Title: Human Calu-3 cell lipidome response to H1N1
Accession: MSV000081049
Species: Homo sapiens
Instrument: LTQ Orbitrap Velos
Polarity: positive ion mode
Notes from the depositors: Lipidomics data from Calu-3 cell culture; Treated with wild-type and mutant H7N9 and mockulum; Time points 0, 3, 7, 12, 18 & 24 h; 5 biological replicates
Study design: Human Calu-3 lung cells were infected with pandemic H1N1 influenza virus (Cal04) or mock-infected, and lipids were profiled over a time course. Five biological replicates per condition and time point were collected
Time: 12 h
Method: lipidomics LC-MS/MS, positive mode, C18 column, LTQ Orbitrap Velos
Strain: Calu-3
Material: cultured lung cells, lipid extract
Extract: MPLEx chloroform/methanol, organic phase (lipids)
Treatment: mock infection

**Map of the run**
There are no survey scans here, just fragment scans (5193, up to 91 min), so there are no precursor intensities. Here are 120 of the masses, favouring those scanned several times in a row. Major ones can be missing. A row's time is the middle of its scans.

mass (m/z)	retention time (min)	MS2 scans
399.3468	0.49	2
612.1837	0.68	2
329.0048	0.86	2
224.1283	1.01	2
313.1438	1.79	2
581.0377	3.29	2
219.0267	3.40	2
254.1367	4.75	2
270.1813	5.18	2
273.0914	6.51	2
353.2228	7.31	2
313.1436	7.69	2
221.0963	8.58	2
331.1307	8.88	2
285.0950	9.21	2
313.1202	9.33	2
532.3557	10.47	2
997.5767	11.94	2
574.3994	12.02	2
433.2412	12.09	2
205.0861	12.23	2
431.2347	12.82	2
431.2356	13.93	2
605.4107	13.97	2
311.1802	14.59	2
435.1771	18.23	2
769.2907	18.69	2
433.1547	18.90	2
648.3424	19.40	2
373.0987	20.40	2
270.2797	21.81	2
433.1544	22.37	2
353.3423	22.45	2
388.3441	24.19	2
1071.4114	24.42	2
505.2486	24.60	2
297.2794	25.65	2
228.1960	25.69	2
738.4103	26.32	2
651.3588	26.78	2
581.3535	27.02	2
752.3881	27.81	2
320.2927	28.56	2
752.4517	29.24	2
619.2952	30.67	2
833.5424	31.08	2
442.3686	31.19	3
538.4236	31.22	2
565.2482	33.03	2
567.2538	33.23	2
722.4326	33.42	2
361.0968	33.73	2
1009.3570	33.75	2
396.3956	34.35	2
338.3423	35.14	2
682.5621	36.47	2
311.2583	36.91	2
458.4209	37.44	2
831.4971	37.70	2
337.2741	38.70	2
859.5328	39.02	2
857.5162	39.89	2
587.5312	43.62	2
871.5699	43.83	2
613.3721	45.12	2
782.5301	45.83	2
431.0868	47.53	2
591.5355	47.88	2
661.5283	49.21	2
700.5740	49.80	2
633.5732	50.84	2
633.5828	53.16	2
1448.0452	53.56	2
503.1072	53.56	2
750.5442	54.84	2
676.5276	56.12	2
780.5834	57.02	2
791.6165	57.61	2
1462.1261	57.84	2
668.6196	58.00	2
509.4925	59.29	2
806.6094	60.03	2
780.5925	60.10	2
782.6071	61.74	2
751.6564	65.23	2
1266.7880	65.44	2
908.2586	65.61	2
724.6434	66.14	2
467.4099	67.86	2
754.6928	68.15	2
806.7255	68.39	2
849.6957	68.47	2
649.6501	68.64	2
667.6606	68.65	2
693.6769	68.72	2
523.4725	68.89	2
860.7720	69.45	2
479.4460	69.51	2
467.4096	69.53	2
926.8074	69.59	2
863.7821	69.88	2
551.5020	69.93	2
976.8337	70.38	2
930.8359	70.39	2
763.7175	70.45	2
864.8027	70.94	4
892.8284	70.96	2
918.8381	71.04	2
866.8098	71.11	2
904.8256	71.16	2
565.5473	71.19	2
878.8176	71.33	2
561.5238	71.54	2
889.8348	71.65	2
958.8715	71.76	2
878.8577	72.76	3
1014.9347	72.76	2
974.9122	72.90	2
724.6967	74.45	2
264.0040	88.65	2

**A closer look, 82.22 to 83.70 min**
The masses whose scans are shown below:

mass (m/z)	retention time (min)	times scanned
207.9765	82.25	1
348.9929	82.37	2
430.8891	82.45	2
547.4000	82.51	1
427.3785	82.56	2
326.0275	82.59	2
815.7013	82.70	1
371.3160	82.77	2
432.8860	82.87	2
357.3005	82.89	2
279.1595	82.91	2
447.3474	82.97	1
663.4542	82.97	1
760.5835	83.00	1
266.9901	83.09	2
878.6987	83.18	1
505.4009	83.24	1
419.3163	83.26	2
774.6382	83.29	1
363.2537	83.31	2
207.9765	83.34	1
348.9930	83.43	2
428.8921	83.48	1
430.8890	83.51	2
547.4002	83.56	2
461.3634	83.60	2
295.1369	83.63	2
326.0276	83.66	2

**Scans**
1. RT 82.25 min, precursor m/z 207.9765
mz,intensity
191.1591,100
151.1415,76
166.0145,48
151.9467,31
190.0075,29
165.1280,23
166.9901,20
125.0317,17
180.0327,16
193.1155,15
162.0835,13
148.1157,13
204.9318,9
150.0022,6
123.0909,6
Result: No annotation.

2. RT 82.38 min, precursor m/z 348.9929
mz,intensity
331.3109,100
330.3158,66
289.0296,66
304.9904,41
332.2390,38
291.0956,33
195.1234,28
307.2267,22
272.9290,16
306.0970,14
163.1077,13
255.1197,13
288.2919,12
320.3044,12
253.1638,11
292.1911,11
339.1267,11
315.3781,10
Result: Reads as inorganic or metal-containing ion. A better scan would help confirm this.

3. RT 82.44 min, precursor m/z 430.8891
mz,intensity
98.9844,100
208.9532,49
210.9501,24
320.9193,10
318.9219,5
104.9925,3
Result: Reads as inorganic or metal-containing ion.

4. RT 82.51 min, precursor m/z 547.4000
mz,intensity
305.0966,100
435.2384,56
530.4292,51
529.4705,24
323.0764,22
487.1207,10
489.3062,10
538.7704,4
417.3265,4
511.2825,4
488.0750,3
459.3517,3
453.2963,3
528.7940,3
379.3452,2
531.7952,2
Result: Composition C33H55O6+; not identified further. A better scan would help confirm this. Some main peaks are unassigned, so the spectrum may be mixed.

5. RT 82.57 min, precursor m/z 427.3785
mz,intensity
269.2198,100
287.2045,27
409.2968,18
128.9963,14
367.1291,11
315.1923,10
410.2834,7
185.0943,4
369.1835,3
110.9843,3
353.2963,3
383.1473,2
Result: Composition C26H51O4+; not identified further. A better scan would help confirm this. Some main peaks are unassigned, so the spectrum may be mixed.

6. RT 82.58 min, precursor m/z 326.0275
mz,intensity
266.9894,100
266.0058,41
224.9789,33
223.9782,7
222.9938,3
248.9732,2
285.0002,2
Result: Reads as inorganic or metal-containing ion. A better scan would help confirm this.

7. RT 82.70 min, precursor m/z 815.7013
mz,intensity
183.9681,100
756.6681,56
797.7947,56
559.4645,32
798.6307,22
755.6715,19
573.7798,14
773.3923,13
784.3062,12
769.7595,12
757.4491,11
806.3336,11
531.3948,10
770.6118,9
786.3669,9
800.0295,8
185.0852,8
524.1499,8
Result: Ion formula probably C47H96N2O6P+. A better scan would help confirm this.

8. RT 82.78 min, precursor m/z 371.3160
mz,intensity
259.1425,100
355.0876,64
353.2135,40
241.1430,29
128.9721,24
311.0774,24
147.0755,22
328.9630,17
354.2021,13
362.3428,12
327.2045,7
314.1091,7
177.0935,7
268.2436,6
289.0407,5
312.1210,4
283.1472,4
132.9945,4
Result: Composition C22H43O4+; not identified further. A better scan would help confirm this. Some main peaks are unassigned, so the spectrum may be mixed.

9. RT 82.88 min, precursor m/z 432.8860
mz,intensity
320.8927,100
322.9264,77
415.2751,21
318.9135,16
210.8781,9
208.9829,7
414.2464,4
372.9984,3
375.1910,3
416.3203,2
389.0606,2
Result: Reads as inorganic or metal-containing ion. A better scan would help confirm this.

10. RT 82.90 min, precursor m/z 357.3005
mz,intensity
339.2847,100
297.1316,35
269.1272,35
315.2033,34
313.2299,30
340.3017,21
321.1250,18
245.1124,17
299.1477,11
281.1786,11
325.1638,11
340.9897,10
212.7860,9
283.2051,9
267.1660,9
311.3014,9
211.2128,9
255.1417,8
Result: Ion formula probably C21H41O4+.

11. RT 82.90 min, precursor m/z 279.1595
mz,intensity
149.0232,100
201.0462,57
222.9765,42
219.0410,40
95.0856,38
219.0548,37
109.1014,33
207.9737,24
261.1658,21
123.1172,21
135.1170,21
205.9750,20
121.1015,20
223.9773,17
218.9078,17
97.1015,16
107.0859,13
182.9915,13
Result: Composition C16H23O4+; not identified further.

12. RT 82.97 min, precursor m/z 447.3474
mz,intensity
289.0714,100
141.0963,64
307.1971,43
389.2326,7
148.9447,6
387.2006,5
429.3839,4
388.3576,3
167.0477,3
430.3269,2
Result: Ion formula probably C28H47O4+. A better scan would help confirm this. Some main peaks are unassigned, so the spectrum may be mixed.

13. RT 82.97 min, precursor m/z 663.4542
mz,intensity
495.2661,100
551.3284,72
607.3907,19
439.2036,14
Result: Likely Tris(2,4-di-tert-butylphenyl)phosphate, CC(C)(C)c1ccc(OP(=O)(Oc2ccc(C(C)(C)C)cc2C(C)(C)C)Oc2ccc(C(C)(C)C)cc2C(C)(C)C)c(C(C)(C)C)c1 (C42H63O4P, [M+H]+). Likely class: Organic phosphoric acids and derivatives.
Possible structures for C42H63O4P [M+H]+ (probability):
- Tris(2,4-di-tert-butylphenyl)phosphate, CC(C)(C)c1ccc(OP(=O)(Oc2ccc(C(C)(C)C)cc2C(C)(C)C)Oc2ccc(C(C)(C)C)cc2C(C)(C)C)c(C(C)(C)C)c1 80%
- tris(3,5-ditert-butylphenyl) phosphate, CC(C)(C)c1cc(OP(=O)(Oc2cc(C(C)(C)C)cc(C(C)(C)C)c2)Oc2cc(C(C)(C)C)cc(C(C)(C)C)c2)cc(C(C)(C)C)c1 4%
- other 16%
Assigned peaks:
- 439.2036 = C26H32O4P+
- 495.2661 = C30H40O4P+
- 551.3284 = C34H48O4P+
- 607.3907 = C38H56O4P+ loss of C4H8

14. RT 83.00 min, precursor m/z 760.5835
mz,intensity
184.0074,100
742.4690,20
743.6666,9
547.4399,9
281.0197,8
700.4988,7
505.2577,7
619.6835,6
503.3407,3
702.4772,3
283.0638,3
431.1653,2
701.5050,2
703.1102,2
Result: Ion formula probably C42H83NO8P+. A better scan would help confirm this.

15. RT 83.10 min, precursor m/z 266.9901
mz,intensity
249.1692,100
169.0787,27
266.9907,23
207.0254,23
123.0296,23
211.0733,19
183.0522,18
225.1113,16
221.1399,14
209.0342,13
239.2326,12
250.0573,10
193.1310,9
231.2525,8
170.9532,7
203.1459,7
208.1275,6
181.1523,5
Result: Reads as inorganic or metal-containing ion. A better scan would help confirm this.

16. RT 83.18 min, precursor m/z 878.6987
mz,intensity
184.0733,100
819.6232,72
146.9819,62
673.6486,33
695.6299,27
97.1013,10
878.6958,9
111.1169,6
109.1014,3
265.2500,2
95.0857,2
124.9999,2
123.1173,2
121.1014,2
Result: Losses from the precursor: C3H9N to 819.6232. Low-mass fragments fit 111.1169 C8H15+, 97.1013 C7H13+.

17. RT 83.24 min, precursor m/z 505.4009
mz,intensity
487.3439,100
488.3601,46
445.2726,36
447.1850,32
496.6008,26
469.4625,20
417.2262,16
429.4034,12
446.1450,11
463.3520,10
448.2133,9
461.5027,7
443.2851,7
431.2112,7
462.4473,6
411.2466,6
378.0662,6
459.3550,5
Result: Ion formula probably C30H53N2O4+. A better scan would help confirm this.

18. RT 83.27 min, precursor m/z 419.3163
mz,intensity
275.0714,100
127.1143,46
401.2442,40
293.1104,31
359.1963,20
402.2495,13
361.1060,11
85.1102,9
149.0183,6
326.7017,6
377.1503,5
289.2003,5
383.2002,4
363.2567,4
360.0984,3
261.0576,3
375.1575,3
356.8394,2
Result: Ion formula probably C26H43O4+. A better scan would help confirm this. Some main peaks are unassigned, so the spectrum may be mixed.

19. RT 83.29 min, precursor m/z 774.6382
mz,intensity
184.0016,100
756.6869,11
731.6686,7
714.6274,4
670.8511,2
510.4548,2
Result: Tentatively the lipid PC O-36:1 (C44H88NO7P, [M+H]+). A better scan would help confirm this.
Assigned peaks:
- 184.0016 = C3H7NO6P+

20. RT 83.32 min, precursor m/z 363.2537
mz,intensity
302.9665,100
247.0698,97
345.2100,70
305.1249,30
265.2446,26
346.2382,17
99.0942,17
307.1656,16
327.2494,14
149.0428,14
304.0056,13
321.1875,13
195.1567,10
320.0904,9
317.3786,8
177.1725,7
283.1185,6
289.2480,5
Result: Ion formula probably C22H35O4+. A better scan would help confirm this. Some main peaks are unassigned, so the spectrum may be mixed.

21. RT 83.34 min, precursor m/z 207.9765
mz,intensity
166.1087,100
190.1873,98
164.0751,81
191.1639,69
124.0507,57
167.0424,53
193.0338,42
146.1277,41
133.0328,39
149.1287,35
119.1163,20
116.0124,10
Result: Not annotated.

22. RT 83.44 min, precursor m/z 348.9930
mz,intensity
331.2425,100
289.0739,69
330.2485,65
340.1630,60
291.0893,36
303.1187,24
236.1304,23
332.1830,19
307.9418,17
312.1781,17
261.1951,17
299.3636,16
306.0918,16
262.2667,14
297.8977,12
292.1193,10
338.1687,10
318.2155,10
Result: Reads as inorganic or metal-containing ion. A better scan would help confirm this.

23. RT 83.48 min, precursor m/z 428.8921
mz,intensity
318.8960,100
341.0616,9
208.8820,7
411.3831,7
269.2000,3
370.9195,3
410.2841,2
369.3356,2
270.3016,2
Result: Composition C9H16Cl6O4P+; not identified further. A better scan would help confirm this.

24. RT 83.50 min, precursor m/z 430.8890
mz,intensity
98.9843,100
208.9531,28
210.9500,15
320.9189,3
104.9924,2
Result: Reads as inorganic or metal-containing ion.

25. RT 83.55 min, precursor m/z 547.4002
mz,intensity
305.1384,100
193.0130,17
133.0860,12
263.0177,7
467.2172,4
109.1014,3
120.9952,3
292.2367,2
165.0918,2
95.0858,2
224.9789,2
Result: C33H55O6+; most likely C33H54O6 as [M+H]+. No structure assigned. Likely class: Benzene and substituted derivatives.
Possible structures for C33H54O6 [M+H]+ (probability):
- Tris(2-ethylhexyl)trimellitate, CCCCC(CC)COC(=O)c1ccc(C(=O)OCC(CC)CCCC)c(C(=O)OCC(CC)CCCC)c1 25%
- trioctyl benzene-1,2,4-tricarboxylate, CCCCCCCCOC(=O)c1ccc(C(=O)OCCCCCCCC)c(C(=O)OCCCCCCCC)c1 19%
- tris(6-methylheptyl) benzene-1,2,4-tricarboxylate, CC(C)CCCCCOC(=O)c1ccc(C(=O)OCCCCCC(C)C)c(C(=O)OCCCCCC(C)C)c1 5%
- other 51%
Assigned peaks:
- 193.0130 = C9H5O5+
- 305.1384 = C17H21O5+

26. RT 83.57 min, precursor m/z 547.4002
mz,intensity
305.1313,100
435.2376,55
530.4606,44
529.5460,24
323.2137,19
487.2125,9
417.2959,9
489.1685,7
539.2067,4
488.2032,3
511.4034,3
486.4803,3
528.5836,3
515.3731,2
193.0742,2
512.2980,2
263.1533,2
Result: Composition C33H55O6+; not identified further. A better scan would help confirm this. Some main peaks are unassigned, so the spectrum may be mixed.

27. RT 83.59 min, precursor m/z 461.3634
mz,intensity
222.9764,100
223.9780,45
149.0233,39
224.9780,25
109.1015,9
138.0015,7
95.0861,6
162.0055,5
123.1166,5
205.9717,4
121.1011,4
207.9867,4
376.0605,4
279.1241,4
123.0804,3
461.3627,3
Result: Low-mass fragments fit 109.1015 C8H13+, 95.0861 C7H11+.

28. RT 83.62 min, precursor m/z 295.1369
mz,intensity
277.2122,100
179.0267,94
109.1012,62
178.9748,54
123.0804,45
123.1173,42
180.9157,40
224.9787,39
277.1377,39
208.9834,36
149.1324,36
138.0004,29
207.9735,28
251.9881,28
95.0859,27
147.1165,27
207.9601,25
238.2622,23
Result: Low-mass fragments fit 149.1324 C11H17+, 147.1165 C11H15+, 123.1173 C9H15+, 123.0804 C8H11O+, 109.1012 C8H13+, 95.0859 C7H11+.

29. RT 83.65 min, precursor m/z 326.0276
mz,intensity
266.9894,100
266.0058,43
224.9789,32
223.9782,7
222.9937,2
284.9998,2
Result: Reads as inorganic or metal-containing ion. A better scan would help confirm this.

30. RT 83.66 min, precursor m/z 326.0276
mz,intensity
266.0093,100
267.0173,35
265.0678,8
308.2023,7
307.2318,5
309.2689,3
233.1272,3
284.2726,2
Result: Reads as inorganic or metal-containing ion. A better scan would help confirm this.

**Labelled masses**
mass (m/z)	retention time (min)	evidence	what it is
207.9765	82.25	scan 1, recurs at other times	not assigned (perhaps background, or a peak's tail)
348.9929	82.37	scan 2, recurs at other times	probably an inorganic or metal-containing ion (perhaps background, or a peak's tail)
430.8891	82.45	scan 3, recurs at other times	probably an inorganic or metal-containing ion (perhaps background, or a peak's tail)
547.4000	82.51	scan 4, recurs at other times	probably C33H55O6+ (the spectrum may be mixed) (perhaps background, or a peak's tail)
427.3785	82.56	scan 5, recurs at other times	probably C26H51O4+ (the spectrum may be mixed) (perhaps background, or a peak's tail)
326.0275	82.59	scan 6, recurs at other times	probably an inorganic or metal-containing ion (perhaps background, or a peak's tail)
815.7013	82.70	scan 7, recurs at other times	tentatively C47H96N2O6P+ (perhaps background, or a peak's tail)
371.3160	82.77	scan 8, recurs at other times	probably C22H43O4+ (the spectrum may be mixed) (perhaps background, or a peak's tail)
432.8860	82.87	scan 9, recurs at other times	probably an inorganic or metal-containing ion (perhaps background, or a peak's tail)
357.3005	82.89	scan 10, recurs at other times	tentatively C21H41O4+ (perhaps background, or a peak's tail)
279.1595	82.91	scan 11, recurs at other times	probably C16H23O4+ (perhaps background, or a peak's tail)
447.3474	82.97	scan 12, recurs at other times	tentatively C28H47O4+ (the spectrum may be mixed) (perhaps background, or a peak's tail)
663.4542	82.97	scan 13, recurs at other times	likely Tris(2,4-di-tert-butylphenyl)phosphate, C42H63O4P [M+H]+, usually a lab contaminant (perhaps background, or a peak's tail)
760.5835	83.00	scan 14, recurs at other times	tentatively C42H83NO8P+ (perhaps background, or a peak's tail)
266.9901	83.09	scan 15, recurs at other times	probably an inorganic or metal-containing ion (perhaps background, or a peak's tail)
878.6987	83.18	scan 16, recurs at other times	not assigned (perhaps background, or a peak's tail)
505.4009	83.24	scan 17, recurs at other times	tentatively C30H53N2O4+ (perhaps background, or a peak's tail)
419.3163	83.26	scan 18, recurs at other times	tentatively C26H43O4+ (the spectrum may be mixed) (perhaps background, or a peak's tail)
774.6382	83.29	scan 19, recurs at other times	tentatively PC O-36:1, C44H88NO7P [M+H]+ (perhaps background, or a peak's tail)
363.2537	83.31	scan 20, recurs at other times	tentatively C22H35O4+ (the spectrum may be mixed) (perhaps background, or a peak's tail)
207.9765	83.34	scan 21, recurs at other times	not assigned (perhaps background, or a peak's tail)
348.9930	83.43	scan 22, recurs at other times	probably an inorganic or metal-containing ion (perhaps background, or a peak's tail)
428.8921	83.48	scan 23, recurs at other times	probably C9H16Cl6O4P+ (perhaps background, or a peak's tail)
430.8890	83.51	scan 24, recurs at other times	probably an inorganic or metal-containing ion (perhaps background, or a peak's tail)
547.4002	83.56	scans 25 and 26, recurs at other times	probably C33H54O6 [M+H]+ (perhaps background, or a peak's tail)
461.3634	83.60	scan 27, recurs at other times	not assigned (perhaps background, or a peak's tail)
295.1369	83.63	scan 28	not assigned
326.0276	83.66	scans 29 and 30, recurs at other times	probably an inorganic or metal-containing ion (perhaps background, or a peak's tail)